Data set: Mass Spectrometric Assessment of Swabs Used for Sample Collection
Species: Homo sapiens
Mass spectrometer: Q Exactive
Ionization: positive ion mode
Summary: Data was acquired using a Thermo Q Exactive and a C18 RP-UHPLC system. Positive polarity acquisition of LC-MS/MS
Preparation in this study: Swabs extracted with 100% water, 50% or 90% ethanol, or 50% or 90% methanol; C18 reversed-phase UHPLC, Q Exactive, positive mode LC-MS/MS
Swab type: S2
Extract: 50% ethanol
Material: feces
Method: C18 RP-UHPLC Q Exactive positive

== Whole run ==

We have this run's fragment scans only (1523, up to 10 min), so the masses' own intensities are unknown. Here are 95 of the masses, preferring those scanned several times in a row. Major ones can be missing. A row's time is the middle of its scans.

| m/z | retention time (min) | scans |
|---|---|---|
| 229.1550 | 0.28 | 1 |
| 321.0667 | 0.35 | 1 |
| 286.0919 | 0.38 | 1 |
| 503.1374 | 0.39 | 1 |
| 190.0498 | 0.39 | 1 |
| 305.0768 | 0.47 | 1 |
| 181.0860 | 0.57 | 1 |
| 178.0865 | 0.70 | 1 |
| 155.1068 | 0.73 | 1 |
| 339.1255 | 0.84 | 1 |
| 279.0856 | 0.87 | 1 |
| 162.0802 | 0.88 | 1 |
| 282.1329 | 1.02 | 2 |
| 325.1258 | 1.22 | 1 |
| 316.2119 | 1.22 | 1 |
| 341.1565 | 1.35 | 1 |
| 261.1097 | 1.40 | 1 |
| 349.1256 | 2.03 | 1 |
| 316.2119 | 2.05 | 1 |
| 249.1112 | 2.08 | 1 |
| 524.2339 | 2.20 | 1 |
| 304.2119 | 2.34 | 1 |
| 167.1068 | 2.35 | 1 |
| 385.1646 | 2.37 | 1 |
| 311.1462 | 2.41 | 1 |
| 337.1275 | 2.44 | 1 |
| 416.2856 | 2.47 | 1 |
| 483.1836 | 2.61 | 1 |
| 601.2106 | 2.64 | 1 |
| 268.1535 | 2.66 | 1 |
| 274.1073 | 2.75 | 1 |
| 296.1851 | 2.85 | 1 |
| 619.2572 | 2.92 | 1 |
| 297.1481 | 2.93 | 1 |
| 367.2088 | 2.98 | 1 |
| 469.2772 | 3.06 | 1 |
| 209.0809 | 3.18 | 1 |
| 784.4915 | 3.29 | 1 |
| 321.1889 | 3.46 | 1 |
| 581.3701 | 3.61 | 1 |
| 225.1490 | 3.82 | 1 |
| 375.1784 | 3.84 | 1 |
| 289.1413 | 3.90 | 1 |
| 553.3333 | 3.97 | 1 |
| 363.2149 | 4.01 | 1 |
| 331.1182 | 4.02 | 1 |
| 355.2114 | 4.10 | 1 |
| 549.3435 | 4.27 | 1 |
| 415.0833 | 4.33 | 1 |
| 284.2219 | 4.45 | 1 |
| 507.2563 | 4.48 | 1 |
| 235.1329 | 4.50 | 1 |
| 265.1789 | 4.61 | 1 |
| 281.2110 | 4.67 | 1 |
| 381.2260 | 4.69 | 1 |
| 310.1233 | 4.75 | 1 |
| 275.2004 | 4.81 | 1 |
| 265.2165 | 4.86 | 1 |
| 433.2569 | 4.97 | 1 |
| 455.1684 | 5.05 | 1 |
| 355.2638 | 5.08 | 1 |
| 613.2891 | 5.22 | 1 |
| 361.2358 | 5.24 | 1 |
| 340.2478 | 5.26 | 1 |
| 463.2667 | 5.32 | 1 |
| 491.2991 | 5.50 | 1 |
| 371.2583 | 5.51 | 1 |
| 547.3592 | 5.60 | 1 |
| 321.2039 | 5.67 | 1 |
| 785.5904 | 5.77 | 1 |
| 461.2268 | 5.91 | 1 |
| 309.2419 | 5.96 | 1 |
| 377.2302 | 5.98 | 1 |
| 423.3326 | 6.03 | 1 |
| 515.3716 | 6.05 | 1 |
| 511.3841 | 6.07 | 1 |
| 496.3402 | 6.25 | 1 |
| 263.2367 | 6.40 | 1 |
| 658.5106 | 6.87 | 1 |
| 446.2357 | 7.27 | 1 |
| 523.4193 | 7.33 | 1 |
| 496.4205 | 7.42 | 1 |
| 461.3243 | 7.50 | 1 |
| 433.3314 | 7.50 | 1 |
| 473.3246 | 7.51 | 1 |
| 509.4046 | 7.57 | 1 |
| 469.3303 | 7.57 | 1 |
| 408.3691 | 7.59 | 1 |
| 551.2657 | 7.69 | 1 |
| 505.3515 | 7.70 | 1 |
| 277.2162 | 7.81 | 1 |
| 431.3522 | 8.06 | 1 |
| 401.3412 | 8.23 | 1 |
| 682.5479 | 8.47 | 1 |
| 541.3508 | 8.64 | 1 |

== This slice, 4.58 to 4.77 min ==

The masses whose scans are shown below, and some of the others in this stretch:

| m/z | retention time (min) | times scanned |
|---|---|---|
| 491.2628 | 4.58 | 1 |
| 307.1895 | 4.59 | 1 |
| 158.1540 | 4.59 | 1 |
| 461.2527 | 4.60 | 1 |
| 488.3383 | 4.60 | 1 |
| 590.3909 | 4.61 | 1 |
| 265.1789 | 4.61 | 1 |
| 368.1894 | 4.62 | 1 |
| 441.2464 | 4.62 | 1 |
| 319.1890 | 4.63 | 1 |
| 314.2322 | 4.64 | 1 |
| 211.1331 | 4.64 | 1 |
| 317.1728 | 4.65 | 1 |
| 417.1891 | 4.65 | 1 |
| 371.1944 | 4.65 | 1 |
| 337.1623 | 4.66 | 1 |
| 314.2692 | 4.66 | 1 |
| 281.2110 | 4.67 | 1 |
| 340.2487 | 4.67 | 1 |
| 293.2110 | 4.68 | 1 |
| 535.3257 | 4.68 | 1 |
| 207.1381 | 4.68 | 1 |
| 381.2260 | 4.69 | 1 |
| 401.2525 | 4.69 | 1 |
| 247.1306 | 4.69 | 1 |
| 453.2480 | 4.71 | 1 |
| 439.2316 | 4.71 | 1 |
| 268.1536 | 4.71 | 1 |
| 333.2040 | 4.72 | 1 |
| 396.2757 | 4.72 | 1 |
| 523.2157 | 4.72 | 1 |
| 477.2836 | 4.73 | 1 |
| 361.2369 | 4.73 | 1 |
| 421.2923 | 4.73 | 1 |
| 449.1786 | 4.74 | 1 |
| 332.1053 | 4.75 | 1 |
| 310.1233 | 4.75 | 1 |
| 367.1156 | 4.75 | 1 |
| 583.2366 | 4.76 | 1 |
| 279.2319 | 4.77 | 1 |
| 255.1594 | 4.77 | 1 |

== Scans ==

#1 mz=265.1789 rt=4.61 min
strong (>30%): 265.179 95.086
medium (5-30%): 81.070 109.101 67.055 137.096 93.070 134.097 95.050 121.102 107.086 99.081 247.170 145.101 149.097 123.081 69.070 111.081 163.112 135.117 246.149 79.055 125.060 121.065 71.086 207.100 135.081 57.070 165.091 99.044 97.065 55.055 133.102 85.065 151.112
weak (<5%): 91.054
Tentative composition C16H25O3+. This scan alone may not settle the call. Confidence 0.79.
Annotated peaks: m/z 55.055 C4H7+ | m/z 57.070 C4H9+ | m/z 67.055 C5H7+ | m/z 69.070 C5H9+ | m/z 71.086 C5H11+ | m/z 79.055 C6H7+ | m/z 81.070 C6H9+ | m/z 85.065 C5H9O+ | m/z 91.054 C7H7+ | m/z 93.070 C7H9+ | m/z 95.050 C6H7O+ | m/z 95.086 C7H11+ | m/z 97.065 C6H9O+ | m/z 99.044 C5H7O2+ | m/z 99.081 C6H11O+ | m/z 107.086 C8H11+ | m/z 109.101 C8H13+ | m/z 111.081 C7H11O+ | m/z 121.065 C8H9O+ | m/z 121.102 C9H13+ | m/z 123.081 C8H11O+ | m/z 125.060 C7H9O2+ | m/z 133.102 C10H13+ | m/z 135.081 C9H11O+ | m/z 135.117 C10H15+ | m/z 137.096 C9H13O+ | m/z 145.101 C11H13+ | m/z 149.097 C10H13O+ | m/z 151.112 C10H15O+ | m/z 163.112 C11H15O+ | m/z 165.091 C10H13O2+ | m/z 247.170 C16H23O2+ (loss of H2O) | m/z 265.179 C16H25O3+ (precursor)

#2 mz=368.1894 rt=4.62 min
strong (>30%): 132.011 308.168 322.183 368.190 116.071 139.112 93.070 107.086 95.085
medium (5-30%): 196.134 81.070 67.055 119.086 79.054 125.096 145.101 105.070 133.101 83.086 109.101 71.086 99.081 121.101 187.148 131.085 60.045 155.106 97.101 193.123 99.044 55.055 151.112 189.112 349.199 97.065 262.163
Likely formula C19H29NO4S ([M+H]+, ion C19H30NO4S+). Confidence 0.84.
Annotated peaks: m/z 55.055 C4H7+ | m/z 60.045 C2H6NO+ | m/z 67.055 C5H7+ | m/z 71.086 C5H11+ | m/z 79.054 C6H7+ | m/z 81.070 C6H9+ | m/z 83.086 C6H11+ | m/z 93.070 C7H9+ | m/z 95.085 C7H11+ | m/z 97.065 C6H9O+ | m/z 97.101 C7H13+ | m/z 99.044 C5H7O2+ | m/z 99.081 C6H11O+ | m/z 105.070 C8H9+ | m/z 107.086 C8H11+ | m/z 109.101 C8H13+ | m/z 116.071 C5H10NO2+ | m/z 119.086 C9H11+ | m/z 121.101 C9H13+ | m/z 125.096 C8H13O+ | m/z 131.085 C10H11+ | m/z 132.011 C4H6NO2S+ | m/z 133.101 C10H13+ | m/z 139.112 C9H15O+ | m/z 145.101 C11H13+ | m/z 151.112 C10H15O+ | m/z 155.106 C9H15O2+ | m/z 187.148 C14H19+ | m/z 189.112 C9H17O4+ | m/z 193.123 C12H17O2+ | m/z 196.134 C11H18NO2+ | m/z 262.163 C16H24NS+ | m/z 308.168 C17H26NO2S+ (loss of C2H4O2) | m/z 322.183 C18H28NO2S+ (loss of CH2O2) | m/z 368.190 C19H30NO4S+ (precursor)

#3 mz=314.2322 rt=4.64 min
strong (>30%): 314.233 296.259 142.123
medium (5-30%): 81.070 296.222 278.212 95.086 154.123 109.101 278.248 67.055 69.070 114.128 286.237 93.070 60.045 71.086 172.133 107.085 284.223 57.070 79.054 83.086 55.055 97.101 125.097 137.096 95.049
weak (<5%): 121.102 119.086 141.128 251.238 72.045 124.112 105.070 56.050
Ion formula C17H32NO4+; adduct and structure open. Confidence 0.97.
Annotated peaks: m/z 55.055 C4H7+ | m/z 56.050 C3H6N+ | m/z 57.070 C4H9+ | m/z 60.045 C2H6NO+ | m/z 67.055 C5H7+ | m/z 69.070 C5H9+ | m/z 71.086 C5H11+ | m/z 72.045 C3H6NO+ | m/z 79.054 C6H7+ | m/z 81.070 C6H9+ | m/z 83.086 C6H11+ | m/z 93.070 C7H9+ | m/z 95.049 C6H7O+ | m/z 95.086 C7H11+ | m/z 97.101 C7H13+ | m/z 105.070 C8H9+ | m/z 107.085 C8H11+ | m/z 109.101 C8H13+ | m/z 114.128 C7H16N+ | m/z 119.086 C9H11+ | m/z 121.102 C9H13+ | m/z 124.112 C8H14N+ | m/z 125.097 C8H13O+ | m/z 137.096 C9H13O+ | m/z 141.128 C9H17O+ | m/z 142.123 C8H16NO+ | m/z 154.123 C9H16NO+ | m/z 172.133 C9H18NO2+ | m/z 278.212 C17H28NO2+ (loss of 2 H2O) | m/z 284.223 C16H30NO3+ (loss of CH2O) | m/z 286.237 C16H32NO3+ (loss of CO) | m/z 296.222 C17H30NO3+ (loss of H2O) | m/z 314.233 C17H32NO4+ (precursor)

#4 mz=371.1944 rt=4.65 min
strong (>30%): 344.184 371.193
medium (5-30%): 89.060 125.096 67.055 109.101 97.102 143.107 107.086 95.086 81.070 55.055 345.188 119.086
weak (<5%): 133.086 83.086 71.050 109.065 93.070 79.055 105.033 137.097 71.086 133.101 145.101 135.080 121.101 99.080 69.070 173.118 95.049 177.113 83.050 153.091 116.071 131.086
Losses from the precursor: HCN to 344.184. Small ions: 143.107 C8H15O2+, 125.096 C8H13O+, 119.086 C9H11+, 109.101 C8H13+, 107.086 C8H11+, 97.102 C7H13+, 95.086 C7H11+, 89.060 C4H9O2+, 81.070 C6H9+, 67.055 C5H7+, 55.055 C4H7+. Commonly read as 89.060 (polyethylene glycol unit), though other structures fit.

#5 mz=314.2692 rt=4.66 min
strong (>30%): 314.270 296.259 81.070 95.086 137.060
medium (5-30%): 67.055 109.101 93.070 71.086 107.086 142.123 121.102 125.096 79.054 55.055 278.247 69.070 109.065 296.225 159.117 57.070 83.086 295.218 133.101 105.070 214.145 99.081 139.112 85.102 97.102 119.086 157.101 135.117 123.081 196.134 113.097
Ion formula C18H36NO3+; adduct and structure open. Confidence 1.00.
Annotated peaks: m/z 55.055 C4H7+ | m/z 57.070 C4H9+ | m/z 67.055 C5H7+ | m/z 69.070 C5H9+ | m/z 71.086 C5H11+ | m/z 79.054 C6H7+ | m/z 81.070 C6H9+ | m/z 83.086 C6H11+ | m/z 85.102 C6H13+ | m/z 93.070 C7H9+ | m/z 95.086 C7H11+ | m/z 97.102 C7H13+ | m/z 99.081 C6H11O+ | m/z 105.070 C8H9+ | m/z 107.086 C8H11+ | m/z 109.065 C7H9O+ | m/z 109.101 C8H13+ | m/z 113.097 C7H13O+ | m/z 119.086 C9H11+ | m/z 121.102 C9H13+ | m/z 123.081 C8H11O+ | m/z 125.096 C8H13O+ | m/z 133.101 C10H13+ | m/z 135.117 C10H15+ | m/z 137.060 C8H9O2+ | m/z 139.112 C9H15O+ | m/z 142.123 C8H16NO+ | m/z 157.101 C12H13+ | m/z 159.117 C12H15+ | m/z 214.145 C11H20NO3+ | m/z 278.247 C18H32NO+ (loss of 2 H2O) | m/z 296.259 C18H34NO2+ (loss of H2O) | m/z 314.270 C18H36NO3+ (precursor)

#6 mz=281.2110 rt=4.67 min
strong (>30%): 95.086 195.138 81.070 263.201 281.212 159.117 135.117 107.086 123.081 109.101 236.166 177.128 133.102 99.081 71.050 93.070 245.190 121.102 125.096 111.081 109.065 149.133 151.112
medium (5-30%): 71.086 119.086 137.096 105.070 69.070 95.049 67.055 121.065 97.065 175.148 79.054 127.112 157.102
Ion formula C17H29O3+; adduct and structure open. Confidence 0.99.
Annotated peaks: m/z 67.055 C5H7+ | m/z 69.070 C5H9+ | m/z 71.050 C4H7O+ | m/z 71.086 C5H11+ | m/z 79.054 C6H7+ | m/z 81.070 C6H9+ | m/z 93.070 C7H9+ | m/z 95.049 C6H7O+ | m/z 95.086 C7H11+ | m/z 97.065 C6H9O+ | m/z 99.081 C6H11O+ | m/z 105.070 C8H9+ | m/z 107.086 C8H11+ | m/z 109.065 C7H9O+ | m/z 109.101 C8H13+ | m/z 111.081 C7H11O+ | m/z 119.086 C9H11+ | m/z 121.065 C8H9O+ | m/z 121.102 C9H13+ | m/z 123.081 C8H11O+ | m/z 125.096 C8H13O+ | m/z 127.112 C8H15O+ | m/z 133.102 C10H13+ | m/z 135.117 C10H15+ | m/z 137.096 C9H13O+ | m/z 149.133 C11H17+ | m/z 151.112 C10H15O+ | m/z 175.148 C13H19+ | m/z 177.128 C12H17O+ | m/z 195.138 C12H19O2+ (loss of C5H10O) | m/z 245.190 C17H25O+ (loss of 2 H2O) | m/z 263.201 C17H27O2+ (loss of H2O) | m/z 281.212 C17H29O3+ (precursor)

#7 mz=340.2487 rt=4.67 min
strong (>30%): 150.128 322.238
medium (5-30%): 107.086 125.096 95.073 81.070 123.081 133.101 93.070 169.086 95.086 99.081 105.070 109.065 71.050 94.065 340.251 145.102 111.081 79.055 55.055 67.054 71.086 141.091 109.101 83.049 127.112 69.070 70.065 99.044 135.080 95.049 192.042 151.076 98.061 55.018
Ion formula C19H34NO4+; adduct and structure open. Confidence 0.98.
Annotated peaks: m/z 55.018 C3H3O+ | m/z 55.055 C4H7+ | m/z 67.054 C5H7+ | m/z 69.070 C5H9+ | m/z 70.065 C4H8N+ | m/z 71.050 C4H7O+ | m/z 71.086 C5H11+ | m/z 79.055 C6H7+ | m/z 81.070 C6H9+ | m/z 83.049 C5H7O+ | m/z 93.070 C7H9+ | m/z 94.065 C6H8N+ | m/z 95.049 C6H7O+ | m/z 95.086 C7H11+ | m/z 98.061 C5H8NO+ | m/z 99.044 C5H7O2+ | m/z 99.081 C6H11O+ | m/z 105.070 C8H9+ | m/z 107.086 C8H11+ | m/z 109.065 C7H9O+ | m/z 109.101 C8H13+ | m/z 111.081 C7H11O+ | m/z 123.081 C8H11O+ | m/z 125.096 C8H13O+ | m/z 127.112 C8H15O+ | m/z 133.101 C10H13+ | m/z 135.080 C9H11O+ | m/z 141.091 C8H13O2+ | m/z 145.102 C11H13+ | m/z 150.128 C10H16N+ | m/z 151.076 C9H11O2+ | m/z 169.086 C9H13O3+ | m/z 322.238 C19H32NO3+ (loss of H2O) | m/z 340.251 C19H34NO4+ (precursor)

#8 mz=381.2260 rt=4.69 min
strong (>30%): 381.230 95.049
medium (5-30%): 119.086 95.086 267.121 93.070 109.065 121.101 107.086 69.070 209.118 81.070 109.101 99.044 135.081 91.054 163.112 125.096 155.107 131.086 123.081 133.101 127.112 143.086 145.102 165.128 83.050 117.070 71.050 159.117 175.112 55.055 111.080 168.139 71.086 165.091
Tentative composition C21H33O6+. This scan alone may not settle the call. Confidence 0.60.
Annotated peaks: m/z 55.055 C4H7+ | m/z 69.070 C5H9+ | m/z 71.050 C4H7O+ | m/z 71.086 C5H11+ | m/z 81.070 C6H9+ | m/z 83.050 C5H7O+ | m/z 91.054 C7H7+ | m/z 93.070 C7H9+ | m/z 95.049 C6H7O+ | m/z 95.086 C7H11+ | m/z 99.044 C5H7O2+ | m/z 107.086 C8H11+ | m/z 109.065 C7H9O+ | m/z 109.101 C8H13+ | m/z 111.080 C7H11O+ | m/z 117.070 C9H9+ | m/z 119.086 C9H11+ | m/z 121.101 C9H13+ | m/z 123.081 C8H11O+ | m/z 125.096 C8H13O+ | m/z 127.112 C8H15O+ | m/z 131.086 C10H11+ | m/z 133.101 C10H13+ | m/z 135.081 C9H11O+ | m/z 143.086 C11H11+ | m/z 145.102 C11H13+ | m/z 155.107 C9H15O2+ | m/z 159.117 C12H15+ | m/z 163.112 C11H15O+ | m/z 165.091 C10H13O2+ | m/z 165.128 C11H17O+ | m/z 175.112 C12H15O+ | m/z 209.118 C12H17O3+ | m/z 381.230 C21H33O6+ (precursor)

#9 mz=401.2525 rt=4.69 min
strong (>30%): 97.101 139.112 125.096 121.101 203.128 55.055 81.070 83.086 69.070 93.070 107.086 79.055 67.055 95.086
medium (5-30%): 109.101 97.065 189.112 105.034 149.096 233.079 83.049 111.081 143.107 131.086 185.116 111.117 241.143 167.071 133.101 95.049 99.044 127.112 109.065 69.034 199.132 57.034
Likely formula C21H36O7 ([M+H]+, ion C21H37O7+). Confidence 0.77.
Annotated peaks: m/z 55.055 C4H7+ | m/z 57.034 C3H5O+ | m/z 67.055 C5H7+ | m/z 69.034 C4H5O+ | m/z 69.070 C5H9+ | m/z 79.055 C6H7+ | m/z 81.070 C6H9+ | m/z 83.049 C5H7O+ | m/z 83.086 C6H11+ | m/z 93.070 C7H9+ | m/z 95.049 C6H7O+ | m/z 95.086 C7H11+ | m/z 97.065 C6H9O+ | m/z 97.101 C7H13+ | m/z 99.044 C5H7O2+ | m/z 105.034 C7H5O+ | m/z 107.086 C8H11+ | m/z 109.065 C7H9O+ | m/z 109.101 C8H13+ | m/z 111.081 C7H11O+ | m/z 111.117 C8H15+ | m/z 121.101 C9H13+ | m/z 125.096 C8H13O+ | m/z 127.112 C8H15O+ | m/z 131.086 C10H11+ | m/z 133.101 C10H13+ | m/z 139.112 C9H15O+ | m/z 143.107 C8H15O2+ | m/z 149.096 C10H13O+ | m/z 167.071 C9H11O3+ | m/z 189.112 C9H17O4+ | m/z 199.132 C11H19O3+ | m/z 203.128 C10H19O4+ | m/z 241.143 C13H21O4+
Chance of each structure for C21H36O7 [M+H]+: Bonactin, CCC(O)CC1CCC(C(C)C(=O)OC(C)CC2CCC(C(C)C(=O)O)O2)O1, p=0.10 | none of these, p=0.90

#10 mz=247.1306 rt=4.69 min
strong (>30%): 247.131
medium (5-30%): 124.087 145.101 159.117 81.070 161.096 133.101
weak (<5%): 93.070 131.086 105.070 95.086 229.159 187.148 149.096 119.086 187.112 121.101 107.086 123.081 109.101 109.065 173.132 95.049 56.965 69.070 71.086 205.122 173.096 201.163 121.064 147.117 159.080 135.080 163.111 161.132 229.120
Ion formula C13H20NaO3+; adduct and structure open. This ion alone may not settle the call. Confidence 0.90.
Annotated peaks: m/z 69.070 C5H9+ | m/z 71.086 C5H11+ | m/z 81.070 C6H9+ | m/z 93.070 C7H9+ | m/z 95.049 C6H7O+ | m/z 95.086 C7H11+ | m/z 105.070 C8H9+ | m/z 107.086 C8H11+ | m/z 109.065 C7H9O+ | m/z 109.101 C8H13+ | m/z 119.086 C9H11+ | m/z 121.064 C8H9O+ | m/z 121.101 C9H13+ | m/z 123.081 C8H11O+ | m/z 131.086 C10H11+ | m/z 133.101 C10H13+ | m/z 135.080 C9H11O+ | m/z 145.101 C11H13+ | m/z 147.117 C11H15+ | m/z 149.096 C10H13O+ (loss of C3H7NaO2) | m/z 159.080 C11H11O+ | m/z 159.117 C12H15+ | m/z 161.096 C11H13O+ | m/z 161.132 C12H17+ (loss of CH3NaO3) | m/z 163.111 C11H15O+ (loss of C2H5NaO2) | m/z 173.096 C12H13O+ | m/z 173.132 C13H17+ | m/z 187.112 C13H15O+ | m/z 205.122 C13H17O2+ | m/z 229.120 C13H18NaO2+ (loss of H2O) | m/z 247.131 C13H20NaO3+ (precursor)

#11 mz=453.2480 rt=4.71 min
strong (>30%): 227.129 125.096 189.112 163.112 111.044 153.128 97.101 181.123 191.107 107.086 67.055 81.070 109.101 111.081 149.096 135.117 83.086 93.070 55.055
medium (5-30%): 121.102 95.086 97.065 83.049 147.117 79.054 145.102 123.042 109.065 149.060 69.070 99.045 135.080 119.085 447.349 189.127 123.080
The ion at 227.129 would be the monomer if this is a proton-bound dimer. Formula candidates: C24H37O8+ 0.85. If C24H37O8+: assigned product ions: 227.129 C12H19O4+, 191.107 C12H15O2+, 189.127 C13H17O+, 189.112 C9H17O4+, 181.123 C11H17O2+, 163.112 C11H15O+, 153.128 C10H17O+, 149.096 C10H13O+, 149.060 C9H9O2+, 147.117 C11H15+, 145.102 C11H13+, 135.117 C10H15+, 135.080 C9H11O+, 125.096 C8H13O+, 123.080 C8H11O+, 121.102 C9H13+, 119.085 C9H11+, 111.081 C7H11O+, 111.044 C6H7O2+, 109.101 C8H13+, 109.065 C7H9O+, 107.086 C8H11+, 99.045 C5H7O2+, 97.101 C7H13+, 97.065 C6H9O+, 95.086 C7H11+, 93.070 C7H9+, 83.086 C6H11+, 83.049 C5H7O+, 81.070 C6H9+, 79.054 C6H7+, 69.070 C5H9+, 67.055 C5H7+, 55.055 C4H7+.

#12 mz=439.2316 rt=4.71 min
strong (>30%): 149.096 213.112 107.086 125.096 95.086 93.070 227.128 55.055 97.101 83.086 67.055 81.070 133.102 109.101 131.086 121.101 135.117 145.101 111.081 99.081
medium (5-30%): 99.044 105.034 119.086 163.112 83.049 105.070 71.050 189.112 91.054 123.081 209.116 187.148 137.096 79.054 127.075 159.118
Small ions: 163.112 C11H15O+, 149.096 C10H13O+, 145.101 C11H13+, 135.117 C10H15+, 133.102 C10H13+, 131.086 C10H11+, 127.075 C7H11O2+, 125.096 C8H13O+, 123.081 C8H11O+, 121.101 C9H13+, 119.086 C9H11+, 111.081 C7H11O+, 109.101 C8H13+, 107.086 C8H11+, 105.070 C8H9+, 99.081 C6H11O+, 99.044 C5H7O2+, 97.101 C7H13+, 95.086 C7H11+, 93.070 C7H9+, 91.054 C7H7+, 83.086 C6H11+, 83.049 C5H7O+, 81.070 C6H9+, 79.054 C6H7+, 71.050 C4H7O+, 67.055 C5H7+, 55.055 C4H7+. Commonly read as 91.054 (benzyl or tropylium), though other structures fit. Formula candidates: C23H35O8+ 0.44.

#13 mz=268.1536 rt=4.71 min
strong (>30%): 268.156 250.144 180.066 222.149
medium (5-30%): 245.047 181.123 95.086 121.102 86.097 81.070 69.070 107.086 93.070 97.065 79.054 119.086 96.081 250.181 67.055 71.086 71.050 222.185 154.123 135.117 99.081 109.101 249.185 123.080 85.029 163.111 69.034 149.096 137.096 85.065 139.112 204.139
Tentative composition C14H22NO4+. Confidence 0.82.
Annotated peaks: m/z 67.055 C5H7+ | m/z 69.034 C4H5O+ | m/z 69.070 C5H9+ | m/z 71.050 C4H7O+ | m/z 71.086 C5H11+ | m/z 79.054 C6H7+ | m/z 81.070 C6H9+ | m/z 85.029 C4H5O2+ | m/z 85.065 C5H9O+ | m/z 86.097 C5H12N+ | m/z 93.070 C7H9+ | m/z 95.086 C7H11+ | m/z 96.081 C6H10N+ | m/z 97.065 C6H9O+ | m/z 99.081 C6H11O+ | m/z 107.086 C8H11+ | m/z 109.101 C8H13+ | m/z 119.086 C9H11+ | m/z 121.102 C9H13+ | m/z 123.080 C8H11O+ | m/z 135.117 C10H15+ | m/z 137.096 C9H13O+ | m/z 139.112 C9H15O+ | m/z 149.096 C10H13O+ | m/z 154.123 C9H16NO+ | m/z 163.111 C11H15O+ | m/z 180.066 C9H10NO3+ (loss of C5H12O) | m/z 181.123 C11H17O2+ (loss of C3H5NO2) | m/z 204.139 C13H18NO+ (loss of CH2O2 + H2O) | m/z 222.149 C13H20NO2+ (loss of CH2O2) | m/z 250.144 C14H20NO3+ (loss of H2O) | m/z 268.156 C14H22NO4+ (precursor)

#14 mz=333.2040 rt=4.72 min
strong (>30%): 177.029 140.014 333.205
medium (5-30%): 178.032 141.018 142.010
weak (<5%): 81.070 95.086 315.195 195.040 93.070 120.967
Ion formula C18H30NaO4+; adduct and structure open. This ion alone may not settle the call. Some main peaks are unassigned, so the spectrum may be mixed.

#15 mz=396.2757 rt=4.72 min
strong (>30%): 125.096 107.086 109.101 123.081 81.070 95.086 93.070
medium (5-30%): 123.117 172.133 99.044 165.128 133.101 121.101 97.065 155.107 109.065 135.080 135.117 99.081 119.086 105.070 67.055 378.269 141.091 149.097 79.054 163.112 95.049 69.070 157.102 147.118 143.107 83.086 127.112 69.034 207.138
Likely formula C22H37NO5 ([M+H]+, ion C22H38NO5+). Confidence 0.81.
Annotated peaks: m/z 67.055 C5H7+ | m/z 69.034 C4H5O+ | m/z 69.070 C5H9+ | m/z 79.054 C6H7+ | m/z 81.070 C6H9+ | m/z 83.086 C6H11+ | m/z 93.070 C7H9+ | m/z 95.049 C6H7O+ | m/z 95.086 C7H11+ | m/z 97.065 C6H9O+ | m/z 99.044 C5H7O2+ | m/z 99.081 C6H11O+ | m/z 105.070 C8H9+ | m/z 107.086 C8H11+ | m/z 109.065 C7H9O+ | m/z 109.101 C8H13+ | m/z 119.086 C9H11+ | m/z 121.101 C9H13+ | m/z 123.081 C8H11O+ | m/z 123.117 C9H15+ | m/z 125.096 C8H13O+ | m/z 127.112 C8H15O+ | m/z 133.101 C10H13+ | m/z 135.080 C9H11O+ | m/z 135.117 C10H15+ | m/z 141.091 C8H13O2+ | m/z 143.107 C8H15O2+ | m/z 147.118 C11H15+ | m/z 149.097 C10H13O+ | m/z 155.107 C9H15O2+ | m/z 157.102 C12H13+ | m/z 163.112 C11H15O+ | m/z 165.128 C11H17O+ | m/z 172.133 C9H18NO2+ | m/z 207.138 C13H19O2+

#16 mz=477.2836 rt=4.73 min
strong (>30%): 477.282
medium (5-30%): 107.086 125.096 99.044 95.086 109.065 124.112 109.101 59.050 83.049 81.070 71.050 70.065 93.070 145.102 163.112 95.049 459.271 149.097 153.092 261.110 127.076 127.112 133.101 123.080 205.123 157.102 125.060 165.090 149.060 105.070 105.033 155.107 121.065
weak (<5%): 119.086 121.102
Small ions: 163.112 C11H15O+, 157.102 C12H13+, 155.107 C9H15O2+, 153.092 C9H13O2+, 149.097 C10H13O+, 145.102 C11H13+, 133.101 C10H13+, 127.112 C8H15O+, 127.076 C7H11O2+, 125.096 C8H13O+, 125.060 C7H9O2+, 124.112 C8H14N+, 123.080 C8H11O+, 121.102 C9H13+, 121.065 C8H9O+, 119.086 C9H11+, 109.101 C8H13+, 109.065 C7H9O+, 107.086 C8H11+, 105.070 C8H9+, 99.044 C5H7O2+, 95.086 C7H11+, 95.049 C6H7O+, 93.070 C7H9+, 83.049 C5H7O+, 81.070 C6H9+, 71.050 C4H7O+, 70.065 C4H8N+, 59.050 C3H7O+. Commonly read as 70.065 (proline immonium), though other structures fit.

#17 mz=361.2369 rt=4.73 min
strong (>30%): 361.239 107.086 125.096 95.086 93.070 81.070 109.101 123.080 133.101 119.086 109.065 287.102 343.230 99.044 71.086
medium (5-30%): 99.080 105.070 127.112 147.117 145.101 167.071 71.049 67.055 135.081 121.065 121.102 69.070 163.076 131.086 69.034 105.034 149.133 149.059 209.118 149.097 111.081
Ion formula C22H33O4+; adduct and structure open. Confidence 0.97.
Annotated peaks: m/z 67.055 C5H7+ | m/z 69.034 C4H5O+ | m/z 69.070 C5H9+ | m/z 71.049 C4H7O+ | m/z 71.086 C5H11+ | m/z 81.070 C6H9+ | m/z 93.070 C7H9+ | m/z 95.086 C7H11+ | m/z 99.044 C5H7O2+ | m/z 99.080 C6H11O+ | m/z 105.034 C7H5O+ | m/z 105.070 C8H9+ | m/z 107.086 C8H11+ | m/z 109.065 C7H9O+ | m/z 109.101 C8H13+ | m/z 111.081 C7H11O+ | m/z 119.086 C9H11+ | m/z 121.065 C8H9O+ | m/z 121.102 C9H13+ | m/z 123.080 C8H11O+ | m/z 125.096 C8H13O+ | m/z 127.112 C8H15O+ | m/z 131.086 C10H11+ | m/z 133.101 C10H13+ | m/z 135.081 C9H11O+ | m/z 145.101 C11H13+ | m/z 147.117 C11H15+ | m/z 149.097 C10H13O+ | m/z 149.133 C11H17+ | m/z 163.076 C10H11O2+ | m/z 167.071 C9H11O3+ | m/z 209.118 C12H17O3+ | m/z 361.239 C22H33O4+ (precursor)

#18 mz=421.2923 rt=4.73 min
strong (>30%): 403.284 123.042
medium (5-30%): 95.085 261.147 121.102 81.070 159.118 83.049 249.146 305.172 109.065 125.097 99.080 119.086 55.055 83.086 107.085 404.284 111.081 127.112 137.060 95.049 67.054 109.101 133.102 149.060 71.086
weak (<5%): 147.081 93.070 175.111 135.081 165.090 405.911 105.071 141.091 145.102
Formula candidates: C23H42NaO5+ 0.67. The first would be C23H42O5 as [M+Na]+. If C23H42NaO5+: assigned product ions: 403.284 C23H40NaO4+, 305.172 C16H26NaO4+, 261.147 C14H22NaO3+, 249.146 C13H22NaO3+, 159.118 C12H15+, 149.060 C9H9O2+, 147.081 C10H11O+, 137.060 C8H9O2+, 135.081 C9H11O+, 133.102 C10H13+, 127.112 C8H15O+, 125.097 C8H13O+, 123.042 C5H8NaO2+, 121.102 C9H13+, 119.086 C9H11+, 111.081 C7H11O+, 109.101 C8H13+, 109.065 C7H9O+, 107.085 C8H11+, 105.071 C8H9+, 99.080 C6H11O+, 95.085 C7H11+, 95.049 C6H7O+, 93.070 C7H9+, 83.086 C6H11+, 83.049 C5H7O+, 81.070 C6H9+, 71.086 C5H11+, 67.054 C5H7+, 55.055 C4H7+.

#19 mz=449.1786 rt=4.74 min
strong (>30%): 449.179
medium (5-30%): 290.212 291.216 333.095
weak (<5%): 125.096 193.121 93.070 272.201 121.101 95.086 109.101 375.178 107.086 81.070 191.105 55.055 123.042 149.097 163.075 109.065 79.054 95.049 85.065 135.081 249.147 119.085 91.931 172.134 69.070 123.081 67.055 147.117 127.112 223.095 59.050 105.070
Tentative composition C21H30NaO9+. This scan alone may not settle the call.

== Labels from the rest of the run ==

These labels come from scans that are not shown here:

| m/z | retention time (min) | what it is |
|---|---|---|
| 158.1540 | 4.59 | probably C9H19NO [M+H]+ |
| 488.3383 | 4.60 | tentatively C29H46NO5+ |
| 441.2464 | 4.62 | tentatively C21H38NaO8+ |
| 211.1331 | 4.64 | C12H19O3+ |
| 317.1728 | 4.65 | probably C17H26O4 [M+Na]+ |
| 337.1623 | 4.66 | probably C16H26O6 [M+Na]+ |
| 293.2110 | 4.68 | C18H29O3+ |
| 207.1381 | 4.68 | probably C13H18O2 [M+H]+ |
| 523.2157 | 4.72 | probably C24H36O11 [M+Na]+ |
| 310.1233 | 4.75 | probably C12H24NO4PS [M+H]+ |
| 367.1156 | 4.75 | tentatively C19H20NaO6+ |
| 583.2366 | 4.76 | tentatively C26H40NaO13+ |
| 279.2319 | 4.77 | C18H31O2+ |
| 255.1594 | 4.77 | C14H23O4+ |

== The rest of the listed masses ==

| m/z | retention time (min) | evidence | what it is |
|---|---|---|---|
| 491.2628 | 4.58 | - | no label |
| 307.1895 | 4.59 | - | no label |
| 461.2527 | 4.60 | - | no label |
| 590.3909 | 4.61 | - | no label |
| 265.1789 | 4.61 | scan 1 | tentatively C16H25O3+ |
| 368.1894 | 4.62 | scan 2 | probably C19H29NO4S [M+H]+ |
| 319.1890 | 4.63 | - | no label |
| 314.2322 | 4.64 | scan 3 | C17H32NO4+ |
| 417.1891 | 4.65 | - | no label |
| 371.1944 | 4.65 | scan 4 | no label |
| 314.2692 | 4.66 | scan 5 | C18H36NO3+ |
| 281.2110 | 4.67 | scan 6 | C17H29O3+ |
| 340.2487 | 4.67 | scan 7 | C19H34NO4+ |
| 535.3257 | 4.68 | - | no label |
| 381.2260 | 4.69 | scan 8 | tentatively C21H33O6+ |
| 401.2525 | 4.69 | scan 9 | probably C21H36O7 [M+H]+ |
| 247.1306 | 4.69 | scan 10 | probably C13H20NaO3+ |
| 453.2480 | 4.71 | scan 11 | no label |
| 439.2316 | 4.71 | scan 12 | no label |
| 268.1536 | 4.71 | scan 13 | tentatively C14H22NO4+ |
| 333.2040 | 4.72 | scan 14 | probably C18H30NaO4+ (the spectrum may be mixed) |
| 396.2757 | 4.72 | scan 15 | probably C22H37NO5 [M+H]+ |
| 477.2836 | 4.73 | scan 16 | no label |
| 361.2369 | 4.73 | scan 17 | C22H33O4+ |
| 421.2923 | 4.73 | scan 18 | no label |
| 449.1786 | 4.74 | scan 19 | tentatively C21H30NaO9+ |
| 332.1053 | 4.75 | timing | probably [M+Na]+ of the molecule that gives 310.1233 (C12H24NO4PS) |

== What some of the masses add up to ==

- At 4.75 min, 2 masses probably come from one molecule, C12H24NO4PS: 310.1233 [M+H]+ and 332.1053 [M+Na]+.